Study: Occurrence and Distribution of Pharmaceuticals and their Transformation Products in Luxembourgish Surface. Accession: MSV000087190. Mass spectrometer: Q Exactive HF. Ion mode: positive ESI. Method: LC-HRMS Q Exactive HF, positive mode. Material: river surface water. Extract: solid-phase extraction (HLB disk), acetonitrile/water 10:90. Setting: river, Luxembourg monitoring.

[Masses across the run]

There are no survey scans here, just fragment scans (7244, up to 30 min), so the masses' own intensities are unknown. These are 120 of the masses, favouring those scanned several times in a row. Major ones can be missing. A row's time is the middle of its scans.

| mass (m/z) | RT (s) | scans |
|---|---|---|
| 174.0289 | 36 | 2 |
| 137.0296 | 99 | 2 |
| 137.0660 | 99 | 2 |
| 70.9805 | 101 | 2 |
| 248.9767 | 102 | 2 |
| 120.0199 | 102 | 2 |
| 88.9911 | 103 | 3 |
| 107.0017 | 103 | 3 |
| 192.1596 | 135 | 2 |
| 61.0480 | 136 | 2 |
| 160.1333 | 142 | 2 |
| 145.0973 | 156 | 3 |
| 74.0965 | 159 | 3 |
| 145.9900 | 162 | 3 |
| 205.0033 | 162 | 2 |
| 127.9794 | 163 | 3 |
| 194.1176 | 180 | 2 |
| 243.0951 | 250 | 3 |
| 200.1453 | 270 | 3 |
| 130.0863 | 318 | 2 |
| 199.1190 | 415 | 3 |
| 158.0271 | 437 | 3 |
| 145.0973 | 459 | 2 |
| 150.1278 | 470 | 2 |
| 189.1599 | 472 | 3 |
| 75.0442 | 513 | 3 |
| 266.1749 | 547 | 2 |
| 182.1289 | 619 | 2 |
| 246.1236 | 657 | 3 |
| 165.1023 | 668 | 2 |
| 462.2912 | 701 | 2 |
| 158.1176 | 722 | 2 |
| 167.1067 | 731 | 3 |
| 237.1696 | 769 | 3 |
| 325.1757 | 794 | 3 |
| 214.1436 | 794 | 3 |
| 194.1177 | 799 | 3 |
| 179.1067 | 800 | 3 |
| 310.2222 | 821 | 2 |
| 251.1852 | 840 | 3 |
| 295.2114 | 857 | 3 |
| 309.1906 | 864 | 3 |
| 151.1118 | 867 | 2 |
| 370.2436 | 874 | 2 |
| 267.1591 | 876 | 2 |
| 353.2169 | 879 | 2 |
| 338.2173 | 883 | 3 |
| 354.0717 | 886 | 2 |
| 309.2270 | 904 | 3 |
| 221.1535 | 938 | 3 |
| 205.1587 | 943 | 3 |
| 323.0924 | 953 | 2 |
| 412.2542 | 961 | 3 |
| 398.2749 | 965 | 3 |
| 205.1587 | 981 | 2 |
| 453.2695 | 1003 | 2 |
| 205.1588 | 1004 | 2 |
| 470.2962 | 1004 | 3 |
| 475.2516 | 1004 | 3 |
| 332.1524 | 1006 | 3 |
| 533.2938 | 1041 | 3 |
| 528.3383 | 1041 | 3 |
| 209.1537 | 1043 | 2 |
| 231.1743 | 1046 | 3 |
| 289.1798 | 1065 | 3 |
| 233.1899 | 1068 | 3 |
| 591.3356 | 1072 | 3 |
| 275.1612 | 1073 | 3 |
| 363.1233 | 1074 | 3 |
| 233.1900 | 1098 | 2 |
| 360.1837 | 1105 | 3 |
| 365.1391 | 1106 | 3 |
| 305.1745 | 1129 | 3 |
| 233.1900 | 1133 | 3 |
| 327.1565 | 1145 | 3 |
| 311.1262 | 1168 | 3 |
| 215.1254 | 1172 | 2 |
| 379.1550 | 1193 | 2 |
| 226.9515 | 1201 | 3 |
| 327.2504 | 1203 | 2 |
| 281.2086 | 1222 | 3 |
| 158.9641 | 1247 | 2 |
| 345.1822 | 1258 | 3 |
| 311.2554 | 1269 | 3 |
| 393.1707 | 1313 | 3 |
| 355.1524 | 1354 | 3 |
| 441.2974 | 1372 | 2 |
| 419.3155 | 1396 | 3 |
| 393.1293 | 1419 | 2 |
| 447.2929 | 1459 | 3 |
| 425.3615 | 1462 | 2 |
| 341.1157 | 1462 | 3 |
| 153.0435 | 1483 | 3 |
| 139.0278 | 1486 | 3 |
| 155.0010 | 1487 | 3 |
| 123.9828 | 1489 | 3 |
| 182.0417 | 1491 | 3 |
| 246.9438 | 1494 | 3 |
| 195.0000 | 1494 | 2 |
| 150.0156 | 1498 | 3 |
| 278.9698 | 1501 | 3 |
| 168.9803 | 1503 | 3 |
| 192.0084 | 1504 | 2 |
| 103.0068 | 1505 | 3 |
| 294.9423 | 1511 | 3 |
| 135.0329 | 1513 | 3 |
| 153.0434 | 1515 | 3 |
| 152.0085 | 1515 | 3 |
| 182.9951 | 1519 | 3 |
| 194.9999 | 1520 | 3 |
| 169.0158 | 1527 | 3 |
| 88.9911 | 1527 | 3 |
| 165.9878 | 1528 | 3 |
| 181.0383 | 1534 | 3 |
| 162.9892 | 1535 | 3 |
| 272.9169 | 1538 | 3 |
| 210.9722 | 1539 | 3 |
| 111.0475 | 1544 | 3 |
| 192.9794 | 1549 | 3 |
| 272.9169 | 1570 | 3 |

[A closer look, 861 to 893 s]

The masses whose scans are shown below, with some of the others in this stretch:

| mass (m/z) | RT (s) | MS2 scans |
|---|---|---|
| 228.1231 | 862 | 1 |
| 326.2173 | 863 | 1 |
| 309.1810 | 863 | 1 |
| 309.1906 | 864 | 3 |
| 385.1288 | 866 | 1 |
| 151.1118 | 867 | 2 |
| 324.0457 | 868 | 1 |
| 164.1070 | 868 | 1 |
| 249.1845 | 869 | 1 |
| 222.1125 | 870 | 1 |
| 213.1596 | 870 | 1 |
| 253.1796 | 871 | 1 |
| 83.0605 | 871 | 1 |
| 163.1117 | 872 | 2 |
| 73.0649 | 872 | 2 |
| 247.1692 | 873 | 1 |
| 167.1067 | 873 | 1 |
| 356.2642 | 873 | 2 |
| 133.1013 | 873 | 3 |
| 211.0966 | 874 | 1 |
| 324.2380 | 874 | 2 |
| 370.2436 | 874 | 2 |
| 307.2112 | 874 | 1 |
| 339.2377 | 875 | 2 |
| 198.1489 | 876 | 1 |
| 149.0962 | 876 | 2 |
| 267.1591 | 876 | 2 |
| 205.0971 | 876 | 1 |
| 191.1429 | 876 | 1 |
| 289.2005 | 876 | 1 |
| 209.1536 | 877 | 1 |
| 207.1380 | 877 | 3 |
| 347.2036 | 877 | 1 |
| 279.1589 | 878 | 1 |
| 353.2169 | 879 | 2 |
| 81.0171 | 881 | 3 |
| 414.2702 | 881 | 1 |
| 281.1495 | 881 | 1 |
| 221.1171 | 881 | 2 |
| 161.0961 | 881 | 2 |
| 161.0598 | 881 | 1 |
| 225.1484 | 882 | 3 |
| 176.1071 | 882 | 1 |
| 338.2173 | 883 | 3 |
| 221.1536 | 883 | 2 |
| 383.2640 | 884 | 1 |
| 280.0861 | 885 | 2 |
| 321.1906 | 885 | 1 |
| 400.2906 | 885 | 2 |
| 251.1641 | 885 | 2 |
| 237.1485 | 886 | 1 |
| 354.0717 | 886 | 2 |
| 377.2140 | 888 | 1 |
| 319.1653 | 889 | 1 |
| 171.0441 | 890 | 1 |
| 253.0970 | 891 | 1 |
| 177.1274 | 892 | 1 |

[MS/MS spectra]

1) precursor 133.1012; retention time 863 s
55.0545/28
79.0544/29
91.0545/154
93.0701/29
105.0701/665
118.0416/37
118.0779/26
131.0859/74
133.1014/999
Composition C10H13+; not identified further.
Peak formulas, by exact mass: 55.0545 = C4H7+ (C6H6 lost); 79.0544 = C6H7+ (C4H6 lost); 91.0545 = C7H7+ (C3H6 lost); 93.0701 = C7H9+ (C3H4 lost); 105.0701 = C8H9+ (C2H4 lost); 133.1014 = C10H13+ (precursor)

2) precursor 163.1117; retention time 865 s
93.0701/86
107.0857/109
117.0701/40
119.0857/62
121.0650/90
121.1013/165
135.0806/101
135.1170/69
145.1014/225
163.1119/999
Composition C11H15O+; not identified further.
Peak formulas, by exact mass: 93.0701 = C7H9+ (C4H6O lost); 107.0857 = C8H11+ (C3H4O lost); 117.0701 = C9H9+ (C2H6O lost); 119.0857 = C9H11+ (C2H4O lost); 121.0650 = C8H9O+ (C3H6 lost); 121.1013 = C9H13+ (C2H2O lost); 135.0806 = C9H11O+ (C2H4 lost); 135.1170 = C10H15+ (CO lost); 145.1014 = C11H13+ (H2O lost); 163.1119 = C11H15O+ (precursor)

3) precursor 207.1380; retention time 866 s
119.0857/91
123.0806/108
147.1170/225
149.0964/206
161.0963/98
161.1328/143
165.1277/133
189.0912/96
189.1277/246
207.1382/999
Composition C13H19O2+; not identified further.
Peak formulas, by exact mass: 119.0857 = C9H11+ (C4H8O2 lost); 123.0806 = C8H11O+ (C5H8O lost); 147.1170 = C11H15+ (C2H4O2 lost); 149.0964 = C10H13O+ (C3H6O lost); 161.0963 = C11H13O+ (C2H6O lost); 161.1328 = C12H17+ (CH2O2 lost); 165.1277 = C11H17O+ (C2H2O lost); 189.1277 = C13H17O+ (H2O lost); 207.1382 = C13H19O2+ (precursor)

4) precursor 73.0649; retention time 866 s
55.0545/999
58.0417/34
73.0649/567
C4H9O+; most likely C4H8O as [M+H]+. No structure assigned. Class: Organooxygen compounds.
Peak formulas, by exact mass: 55.0545 = C4H7+ (H2O lost); 73.0649 = C4H9O+ (precursor)
Structure candidates for C4H8O [M+H]+, most likely first: Butanone, CCC(C)=O, p=0.47; 2-methylpropanal, CC(C)C=O, p=0.11; none of these, p=0.42

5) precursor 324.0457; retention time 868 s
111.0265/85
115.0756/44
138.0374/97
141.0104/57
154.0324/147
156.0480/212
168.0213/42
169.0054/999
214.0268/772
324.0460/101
Tentative composition C15H15ClNO3S+.
Peak formulas, by exact mass: 111.0265 = C6H7S+; 115.0756 = C6H11O2+; 138.0374 = C7H8NS+; 141.0104 = C7H6ClO+; 154.0324 = C7H8NOS+; 156.0480 = C7H10NOS+; 168.0213 = C8H7ClNO+; 169.0054 = C8H6ClO2+; 214.0268 = C9H9ClNO3+; 324.0460 = C15H15ClNO3S+ (precursor)
Structure candidates for C15H14ClNO3S [M+H]+, most likely first: O=C(O)C(c1ccc(Cl)cc1)[N+]1([O-])CCc2sccc2C1 (in silico), p=0.09; O=C(O)C(c1ccccc1Cl)[N+]1([O-])CCc2sccc2C1 (in silico), p=0.05; none of these, p=0.86

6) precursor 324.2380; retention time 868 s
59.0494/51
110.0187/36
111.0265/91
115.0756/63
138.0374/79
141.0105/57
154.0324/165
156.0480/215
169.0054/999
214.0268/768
Tentative composition C15H34NO6+. A better scan would help confirm this. Much of the strong signal is not assigned to this ion.

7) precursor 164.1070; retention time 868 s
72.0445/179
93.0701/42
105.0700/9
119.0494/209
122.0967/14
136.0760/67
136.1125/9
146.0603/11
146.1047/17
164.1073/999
C10H14NO+; most likely C10H13NO as [M+H]+. No structure assigned.
Peak formulas, by exact mass: 72.0445 = C3H6NO+ (C7H8 lost); 93.0701 = C7H9+ (C3H5NO lost); 105.0700 = C8H9+ (C2H5NO lost); 119.0494 = C8H7O+ (C2H7N lost); 122.0967 = C8H12N+ (C2H2O lost); 136.0760 = C8H10NO+ (C2H4 lost); 136.1125 = C9H14N+ (CO lost); 164.1073 = C10H14NO+ (precursor)
Structure candidates for C10H13NO [M+H]+, most likely first: N,N,4-trimethylbenzamide, Cc1ccc(C(=O)N(C)C)cc1, p=0.09; n,n,3-trimethylbenzamide, Cc1cccc(C(=O)N(C)C)c1, p=0.08; N,N-dimethylcyclohepta-2,4,6-triene-1-carboxamide, CN(C)C(=O)C1C=CC=CC=C1, p=0.04; none of these, p=0.79

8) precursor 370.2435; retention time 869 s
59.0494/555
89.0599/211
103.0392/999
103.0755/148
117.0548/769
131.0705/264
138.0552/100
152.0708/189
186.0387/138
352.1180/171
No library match. Candidate ion formulas, none certain: C16H36NO8+, score 0.49. Low-mass fragments fit 152.0708 C8H10NO2+, 138.0552 C7H8NO2+, 131.0705 C6H11O3+, 117.0548 C5H9O3+, 103.0755 C5H11O2+, 103.0392 C4H7O3+, 89.0599 C4H9O2+, 59.0494 C3H7O+.

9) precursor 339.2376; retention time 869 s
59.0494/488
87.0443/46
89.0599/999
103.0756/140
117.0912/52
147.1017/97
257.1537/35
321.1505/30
C16H35O7+; most likely C16H34O7 as [M+H]+. No structure assigned. Class: Organooxygen compounds.
Peak formulas, by exact mass: 59.0494 = C3H7O+; 87.0443 = C4H7O2+; 89.0599 = C4H9O2+; 103.0756 = C5H11O2+; 117.0912 = C6H13O2+; 147.1017 = C7H15O3+

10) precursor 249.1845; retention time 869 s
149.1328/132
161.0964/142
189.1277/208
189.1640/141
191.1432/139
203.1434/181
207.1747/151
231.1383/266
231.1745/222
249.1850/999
Composition C16H25O2+; not identified further.
Peak formulas, by exact mass: 149.1328 = C11H17+; 161.0964 = C11H13O+ (C5H12O lost); 189.1277 = C13H17O+ (C3H8O lost); 189.1640 = C14H21+ (C2H4O2 lost); 191.1432 = C13H19O+ (C3H6O lost); 203.1434 = C14H19O+ (C2H6O lost); 207.1747 = C14H23O+ (C2H2O lost); 231.1745 = C16H23O+ (H2O lost); 249.1850 = C16H25O2+ (precursor)

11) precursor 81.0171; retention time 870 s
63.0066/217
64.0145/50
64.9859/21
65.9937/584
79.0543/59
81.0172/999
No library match. Formula: undetermined. Neutral losses: H2O to 63.0066.

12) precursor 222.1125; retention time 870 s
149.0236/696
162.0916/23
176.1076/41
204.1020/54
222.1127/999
Composition C12H16NO3+; not identified further.
Peak formulas, by exact mass: 149.0236 = C8H5O3+ (C4H11N lost); 176.1076 = C11H14NO+ (CH2O2 lost); 204.1020 = C12H14NO2+ (H2O lost); 222.1127 = C12H16NO3+ (precursor)

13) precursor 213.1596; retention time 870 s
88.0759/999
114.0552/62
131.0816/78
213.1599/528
Tentatively N-cyclohexylmorpholine-4-carboxamide, O=C(NC1CCCCC1)N1CCOCC1 (C11H20N2O2, [M+H]+). Class: Oxazinanes.
Peak formulas, by exact mass: 88.0759 = C4H10NO+; 114.0552 = C5H8NO2+ (C6H13N lost); 131.0816 = C5H11N2O2+ (C6H10 lost); 213.1599 = C11H21N2O2+ (precursor)
Structure candidates for C11H20N2O2 [M+H]+, most likely first: N-cyclohexylmorpholine-4-carboxamide, O=C(NC1CCCCC1)N1CCOCC1, p=0.53; none of these, p=0.47

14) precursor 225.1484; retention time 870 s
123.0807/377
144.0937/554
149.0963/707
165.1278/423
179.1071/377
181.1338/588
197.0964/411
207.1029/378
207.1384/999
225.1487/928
C13H21O3+; most likely C13H20O3 as [M+H]+. No structure assigned.
Peak formulas, by exact mass: 123.0807 = C8H11O+; 144.0937 = C11H12+•; 149.0963 = C10H13O+ (C3H8O2 lost); 165.1278 = C11H17O+ (C2H4O2 lost); 179.1071 = C11H15O2+ (C2H6O lost); 207.1384 = C13H19O2+ (H2O lost); 225.1487 = C13H21O3+ (precursor)

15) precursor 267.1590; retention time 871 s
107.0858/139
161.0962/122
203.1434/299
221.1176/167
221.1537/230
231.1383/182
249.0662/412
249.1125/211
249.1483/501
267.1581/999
Composition C15H23O4+; not identified further.
Peak formulas, by exact mass: 107.0858 = C8H11+; 161.0962 = C11H13O+; 203.1434 = C14H19O+ (CH2O2 + H2O lost); 221.1176 = C13H17O3+ (C2H6O lost); 221.1537 = C14H21O2+ (CH2O2 lost); 231.1383 = C15H19O2+ (2 H2O lost); 249.1483 = C15H21O3+ (H2O lost); 267.1581 = C15H23O4+ (precursor)

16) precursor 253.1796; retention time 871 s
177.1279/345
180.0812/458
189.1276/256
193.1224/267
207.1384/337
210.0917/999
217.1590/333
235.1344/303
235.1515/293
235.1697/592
C15H25O3+; most likely C15H24O3 as [M+H]+. No structure assigned.
Peak formulas, by exact mass: 177.1279 = C12H17O+ (C3H8O2 lost); 189.1276 = C13H17O+; 193.1224 = C12H17O2+ (C3H8O lost); 207.1384 = C13H19O2+ (C2H6O lost); 217.1590 = C15H21O+ (2 H2O lost); 235.1697 = C15H23O2+ (H2O lost)

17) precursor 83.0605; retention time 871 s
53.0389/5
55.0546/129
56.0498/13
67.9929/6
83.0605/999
C4H7N2+; most likely C4H6N2 as [M+H]+. No structure assigned.

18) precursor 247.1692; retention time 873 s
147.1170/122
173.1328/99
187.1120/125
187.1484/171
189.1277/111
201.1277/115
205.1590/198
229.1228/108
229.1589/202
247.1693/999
Composition C16H23O2+; not identified further.
Peak formulas, by exact mass: 147.1170 = C11H15+; 173.1328 = C13H17+ (C3H6O2 lost); 187.1120 = C13H15O+ (C3H8O lost); 187.1484 = C14H19+ (C2H4O2 lost); 189.1277 = C13H17O+ (C3H6O lost); 201.1277 = C14H17O+ (C2H6O lost); 205.1590 = C14H21O+ (C2H2O lost); 229.1589 = C16H21O+ (H2O lost); 247.1693 = C16H23O2+ (precursor)

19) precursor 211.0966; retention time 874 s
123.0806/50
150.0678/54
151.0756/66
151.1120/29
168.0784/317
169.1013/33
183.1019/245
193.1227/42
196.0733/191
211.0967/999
C11H15O4+; most likely C11H14O4 as [M+H]+. No structure assigned.
Peak formulas, by exact mass: 123.0806 = C8H11O+ (C3H4O3 lost); 150.0678 = C9H10O2+•; 151.0756 = C9H11O2+ (C2H4O2 lost); 168.0784 = C9H12O3+•; 183.1019 = C10H15O3+ (CO lost); 196.0733 = C10H12O4+•; 211.0967 = C11H15O4+ (precursor)
Structure candidates for C11H14O4 [M+H]+, most likely first: 3,4,6-trimethoxy-2-methylbenzaldehyde, COc1cc(OC)c(OC)c(C)c1C=O, p=0.08; 2-hydroxy-3,5-dimethoxy-4,6-dimethylbenzaldehyde, COc1c(C)c(C=O)c(O)c(OC)c1C, p=0.07; 2,3,4-trimethoxy-6-methylbenzaldehyde, COc1cc(C)c(C=O)c(OC)c1OC, p=0.06; 2,4,5-trimethoxy-3-methylbenzaldehyde, COc1cc(C=O)c(OC)c(C)c1OC, p=0.05; 4-hydroxy-2,5-dimethoxy-3,6-dimethylbenzaldehyde, COc1c(C)c(C=O)c(OC)c(C)c1O, p=0.05; none of these, p=0.69

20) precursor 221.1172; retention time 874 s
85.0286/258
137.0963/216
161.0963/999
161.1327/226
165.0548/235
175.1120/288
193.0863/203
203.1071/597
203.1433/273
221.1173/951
Composition C13H17O3+; not identified further.
Peak formulas, by exact mass: 85.0286 = C4H5O2+; 137.0963 = C9H13O+ (C4H4O2 lost); 161.0963 = C11H13O+ (C2H4O2 lost); 165.0548 = C9H9O3+ (C4H8 lost); 175.1120 = C12H15O+ (CH2O2 lost); 193.0863 = C11H13O3+ (C2H4 lost); 203.1071 = C13H15O2+ (H2O lost); 221.1173 = C13H17O3+ (precursor)

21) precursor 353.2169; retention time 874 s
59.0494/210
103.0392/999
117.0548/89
Composition C16H33O8+; not identified further.
Peak formulas, by exact mass: 59.0494 = C3H7O+; 103.0392 = C4H7O3+; 117.0548 = C5H9O3+

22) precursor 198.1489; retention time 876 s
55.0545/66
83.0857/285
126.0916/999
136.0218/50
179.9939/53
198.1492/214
Composition C11H20NO2+; not identified further.
Peak formulas, by exact mass: 55.0545 = C4H7+; 83.0857 = C6H11+; 126.0916 = C7H12NO+ (C4H8O lost); 198.1492 = C11H20NO2+ (precursor)

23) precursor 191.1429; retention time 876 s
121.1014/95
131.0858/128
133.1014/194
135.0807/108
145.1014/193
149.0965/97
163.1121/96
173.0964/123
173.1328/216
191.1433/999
Composition C13H19O+; not identified further.
Peak formulas, by exact mass: 121.1014 = C9H13+ (C4H6O lost); 131.0858 = C10H11+ (C3H8O lost); 133.1014 = C10H13+ (C3H6O lost); 135.0807 = C9H11O+ (C4H8 lost); 145.1014 = C11H13+ (C2H6O lost); 149.0965 = C10H13O+ (C3H6 lost); 163.1121 = C11H15O+ (C2H4 lost); 173.1328 = C13H17+ (H2O lost); 191.1433 = C13H19O+ (precursor)

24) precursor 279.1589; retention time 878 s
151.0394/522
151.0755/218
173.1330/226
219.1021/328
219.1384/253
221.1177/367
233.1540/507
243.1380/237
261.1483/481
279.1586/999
C16H23O4+; most likely C16H22O4 as [M+H]+. No structure assigned.
Peak formulas, by exact mass: 151.0394 = C8H7O3+; 151.0755 = C9H11O2+; 173.1330 = C13H17+; 219.1021 = C13H15O3+ (C3H8O lost); 219.1384 = C14H19O2+ (C2H4O2 lost); 221.1177 = C13H17O3+ (C3H6O lost); 233.1540 = C15H21O2+ (CH2O2 lost); 243.1380 = C16H19O2+ (2 H2O lost); 261.1483 = C16H21O3+ (H2O lost); 279.1586 = C16H23O4+ (precursor)

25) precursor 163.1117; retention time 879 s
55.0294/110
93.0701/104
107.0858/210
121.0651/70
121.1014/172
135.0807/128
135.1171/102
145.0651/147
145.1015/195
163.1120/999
Composition C11H15O+; not identified further.
Peak formulas, by exact mass: 93.0701 = C7H9+ (C4H6O lost); 107.0858 = C8H11+ (C3H4O lost); 121.0651 = C8H9O+ (C3H6 lost); 121.1014 = C9H13+ (C2H2O lost); 135.0807 = C9H11O+ (C2H4 lost); 135.1171 = C10H15+ (CO lost); 145.1015 = C11H13+ (H2O lost); 163.1120 = C11H15O+ (precursor)

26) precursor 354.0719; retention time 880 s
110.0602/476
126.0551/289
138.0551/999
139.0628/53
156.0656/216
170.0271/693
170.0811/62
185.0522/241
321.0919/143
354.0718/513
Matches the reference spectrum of 4'-O-Demethyl pantoprazole sulfide. Formula C15H13F2N3O3S, ion [M+H]+, structure COc1c(CSc2nc3ccc(OC(F)F)cc3[nH]2)[nH]ccc1=O.
Peak formulas, by exact mass: 110.0602 = C6H8NO+; 126.0551 = C6H8NO2+; 138.0551 = C7H8NO2+; 170.0271 = C7H8NO2S+; 321.0919 = C15H13F2N3O3+•; 354.0718 = C15H14F2N3O3S+ (precursor)

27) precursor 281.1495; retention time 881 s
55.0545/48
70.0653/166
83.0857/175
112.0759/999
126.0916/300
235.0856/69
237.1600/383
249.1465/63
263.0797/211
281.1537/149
Tentative composition C14H21N2O4+.
Peak formulas, by exact mass: 55.0545 = C4H7+; 70.0653 = C4H8N+; 83.0857 = C6H11+; 112.0759 = C6H10NO+; 126.0916 = C7H12NO+; 237.1600 = C13H21N2O2+ (CO2 lost)

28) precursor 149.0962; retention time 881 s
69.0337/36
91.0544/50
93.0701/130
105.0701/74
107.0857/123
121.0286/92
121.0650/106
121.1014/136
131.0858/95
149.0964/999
Composition C10H13O+; not identified further.
Peak formulas, by exact mass: 69.0337 = C4H5O+ (C6H8 lost); 91.0544 = C7H7+ (C3H6O lost); 93.0701 = C7H9+ (C3H4O lost); 105.0701 = C8H9+ (C2H4O lost); 107.0857 = C8H11+ (C2H2O lost); 121.0650 = C8H9O+ (C2H4 lost); 121.1014 = C9H13+ (CO lost); 131.0858 = C10H11+ (H2O lost); 149.0964 = C10H13O+ (precursor)

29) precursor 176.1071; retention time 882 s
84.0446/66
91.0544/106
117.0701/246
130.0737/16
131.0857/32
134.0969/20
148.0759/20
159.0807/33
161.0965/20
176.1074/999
C11H14NO+; most likely C11H13NO as [M+H]+. No structure assigned.
Peak formulas, by exact mass: 84.0446 = C4H6NO+ (C7H8 lost); 91.0544 = C7H7+ (C4H7NO lost); 117.0701 = C9H9+ (C2H5NO lost); 131.0857 = C10H11+ (CH3NO lost); 134.0969 = C9H12N+ (C2H2O lost); 148.0759 = C9H10NO+ (C2H4 lost); 159.0807 = C11H11O+ (NH3 lost); 176.1074 = C11H14NO+ (precursor)
Structure candidates, most likely first: O=C1CCC(Cc2ccccc2)N1 as [M+H]+, p=0.20; 4-amino-5-phenylpentanoic acid, NC(CCC(=O)O)Cc1ccccc1 as [M+H-H2O]+, p=0.03; none of these, p=0.77

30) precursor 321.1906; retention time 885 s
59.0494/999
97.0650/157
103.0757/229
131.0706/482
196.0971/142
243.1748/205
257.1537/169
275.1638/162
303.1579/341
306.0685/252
Tentative composition C15H29O7+. Another ion of the same compound would help confirm this.
Peak formulas, by exact mass: 59.0494 = C3H7O+; 97.0650 = C6H9O+; 103.0757 = C5H11O2+; 131.0706 = C6H11O3+

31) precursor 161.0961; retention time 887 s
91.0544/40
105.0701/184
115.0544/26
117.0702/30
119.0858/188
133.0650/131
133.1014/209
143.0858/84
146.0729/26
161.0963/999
Composition C11H13O+; not identified further.
Peak formulas, by exact mass: 91.0544 = C7H7+ (C4H6O lost); 105.0701 = C8H9+ (C3H4O lost); 115.0544 = C9H7+ (C2H6O lost); 117.0702 = C9H9+ (C2H4O lost); 119.0858 = C9H11+ (C2H2O lost); 133.0650 = C9H9O+ (C2H4 lost); 133.1014 = C10H13+ (CO lost); 143.0858 = C11H11+ (H2O lost); 146.0729 = C10H10O+•; 161.0963 = C11H13O+ (precursor)

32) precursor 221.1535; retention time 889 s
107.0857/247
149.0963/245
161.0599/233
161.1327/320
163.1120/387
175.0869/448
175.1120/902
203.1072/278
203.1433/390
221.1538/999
Composition C14H21O2+; not identified further.
Peak formulas, by exact mass: 107.0857 = C8H11+; 149.0963 = C10H13O+ (C4H8O lost); 161.1327 = C12H17+ (C2H4O2 lost); 163.1120 = C11H15O+ (C3H6O lost); 175.1120 = C12H15O+ (C2H6O lost); 203.1433 = C14H19O+ (H2O lost); 221.1538 = C14H21O2+ (precursor)

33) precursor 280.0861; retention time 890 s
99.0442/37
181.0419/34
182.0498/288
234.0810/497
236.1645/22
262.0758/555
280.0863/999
C11H14N5O2S+; most likely C11H13N5O2S as [M+H]+. No structure assigned. Class: Imidazopyrimidines.
Peak formulas, by exact mass: 99.0442 = C5H7O2+; 182.0498 = C6H8N5S+ (C5H6O2 lost); 234.0810 = C10H12N5S+ (CH2O2 lost); 262.0758 = C11H12N5OS+ (H2O lost); 280.0863 = C11H14N5O2S+ (precursor)
Structure candidates for C11H13N5O2S [M+H]+, most likely first: CSc1nc(NCC=C(C)C(=O)O)c2[nH]cnc2n1 (in silico), p=0.22; none of these, p=0.78

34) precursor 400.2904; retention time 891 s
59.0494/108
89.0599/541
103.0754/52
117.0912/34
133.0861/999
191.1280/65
C18H42NO8+; most likely C18H38O8 as [M+NH4]+. No structure assigned. Class: Organooxygen compounds.
Peak formulas, by exact mass: 59.0494 = C3H7O+; 89.0599 = C4H9O2+; 103.0754 = C5H11O2+; 133.0861 = C6H13O3+; 191.1280 = C9H19O4+
Structure candidates for C18H38O8 [M+NH4]+, most likely first: CC(O)COC(C)COC(C)COC(C)COCCOCCOCCO (in silico), p=0.07; CC(CO)OCC(C)OCC(C)OCC(C)OCCOCCOCCO (in silico), p=0.06; none of these, p=0.87

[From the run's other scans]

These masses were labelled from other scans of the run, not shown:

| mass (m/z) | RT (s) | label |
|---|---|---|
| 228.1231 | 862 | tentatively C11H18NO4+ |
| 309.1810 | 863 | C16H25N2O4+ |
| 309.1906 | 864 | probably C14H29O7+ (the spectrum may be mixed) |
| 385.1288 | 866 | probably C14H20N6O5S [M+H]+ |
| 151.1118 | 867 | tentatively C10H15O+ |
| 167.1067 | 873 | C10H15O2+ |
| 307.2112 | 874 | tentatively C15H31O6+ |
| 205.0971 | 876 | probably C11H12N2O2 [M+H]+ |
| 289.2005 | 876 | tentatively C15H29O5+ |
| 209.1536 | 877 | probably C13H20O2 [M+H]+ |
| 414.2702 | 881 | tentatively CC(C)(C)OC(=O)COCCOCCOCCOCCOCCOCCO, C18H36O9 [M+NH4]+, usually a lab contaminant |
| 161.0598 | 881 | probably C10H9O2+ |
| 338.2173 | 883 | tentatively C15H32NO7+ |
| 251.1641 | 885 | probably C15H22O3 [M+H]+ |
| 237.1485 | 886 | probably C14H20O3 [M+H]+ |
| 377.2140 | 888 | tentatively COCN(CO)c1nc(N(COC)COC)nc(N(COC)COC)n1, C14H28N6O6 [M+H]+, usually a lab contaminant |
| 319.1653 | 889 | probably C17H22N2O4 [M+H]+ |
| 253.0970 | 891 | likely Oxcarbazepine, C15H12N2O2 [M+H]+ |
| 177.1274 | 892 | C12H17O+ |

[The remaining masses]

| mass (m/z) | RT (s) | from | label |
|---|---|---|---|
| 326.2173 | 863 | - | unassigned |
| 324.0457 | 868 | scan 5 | tentatively C15H15ClNO3S+ |
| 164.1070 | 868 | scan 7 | probably C10H13NO [M+H]+ |
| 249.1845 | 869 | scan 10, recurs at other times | C16H25O2+ (perhaps background, or a peak's tail) |
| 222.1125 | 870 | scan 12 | C12H16NO3+ |
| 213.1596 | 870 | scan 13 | tentatively N-cyclohexylmorpholine-4-carboxamide, C11H20N2O2 [M+H]+, usually a lab contaminant |
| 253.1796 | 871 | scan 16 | probably C15H24O3 [M+H]+ |
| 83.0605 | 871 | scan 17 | probably C4H6N2 [M+H]+ |
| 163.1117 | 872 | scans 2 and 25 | C11H15O+ |
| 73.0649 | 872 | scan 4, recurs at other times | probably C4H8O [M+H]+ (perhaps background, or a peak's tail) |
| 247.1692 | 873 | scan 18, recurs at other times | C16H23O2+ (perhaps background, or a peak's tail) |
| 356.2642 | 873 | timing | probably [M+NH4]+ of the molecule that gives 339.2377 (C16H34O7), in a PEG-type series, so probably a contaminant |
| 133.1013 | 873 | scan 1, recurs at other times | C10H13+ (perhaps background, or a peak's tail) |
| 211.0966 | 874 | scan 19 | probably C11H14O4 [M+H]+ |
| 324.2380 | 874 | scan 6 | tentatively C15H34NO6+ (the spectrum may be mixed) |
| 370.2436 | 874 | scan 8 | unassigned |
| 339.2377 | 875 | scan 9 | probably C16H34O7 [M+H]+, in a PEG-type series, so probably a contaminant |
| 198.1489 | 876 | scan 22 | C11H20NO2+ |
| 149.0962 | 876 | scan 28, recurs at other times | C10H13O+ (perhaps background, or a peak's tail) |
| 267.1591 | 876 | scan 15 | C15H23O4+ |
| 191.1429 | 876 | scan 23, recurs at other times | C13H19O+ (perhaps background, or a peak's tail) |
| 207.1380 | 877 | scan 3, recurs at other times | C13H19O2+ (perhaps background, or a peak's tail) |
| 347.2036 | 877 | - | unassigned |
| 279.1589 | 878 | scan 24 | probably C16H22O4 [M+H]+ |
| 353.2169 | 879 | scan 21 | C16H33O8+ |
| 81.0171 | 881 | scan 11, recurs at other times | unassigned (perhaps background, or a peak's tail) |
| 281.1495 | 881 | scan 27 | tentatively C14H21N2O4+ |
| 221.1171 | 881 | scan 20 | C13H17O3+ |
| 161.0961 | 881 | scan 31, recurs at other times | C11H13O+ (perhaps background, or a peak's tail) |
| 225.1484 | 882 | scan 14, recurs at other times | probably C13H20O3 [M+H]+ (perhaps background, or a peak's tail) |
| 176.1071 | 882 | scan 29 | probably C11H13NO [M+H]+ |
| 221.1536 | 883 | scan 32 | C14H21O2+ |
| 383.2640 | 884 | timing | probably [M+H]+ of the molecule that gives 400.2906 (C18H38O8) |
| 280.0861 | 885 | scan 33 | probably C11H13N5O2S [M+H]+ |
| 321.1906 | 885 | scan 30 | tentatively C15H29O7+ |
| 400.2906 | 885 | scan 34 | probably C18H38O8 [M+NH4]+ |
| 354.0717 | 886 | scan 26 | putatively 4'-O-Demethyl pantoprazole sulfide, C15H13F2N3O3S [M+H]+ |
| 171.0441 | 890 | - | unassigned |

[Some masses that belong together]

- At 875 s, 2 masses probably come from one molecule, C16H34O7, in a PEG-type series, so probably a contaminant: 339.2377 [M+H]+ and 356.2642 [M+NH4]+.
- At 885 s, 2 masses probably come from one molecule, C18H38O8: 400.2906 [M+NH4]+ and 383.2640 [M+H]+.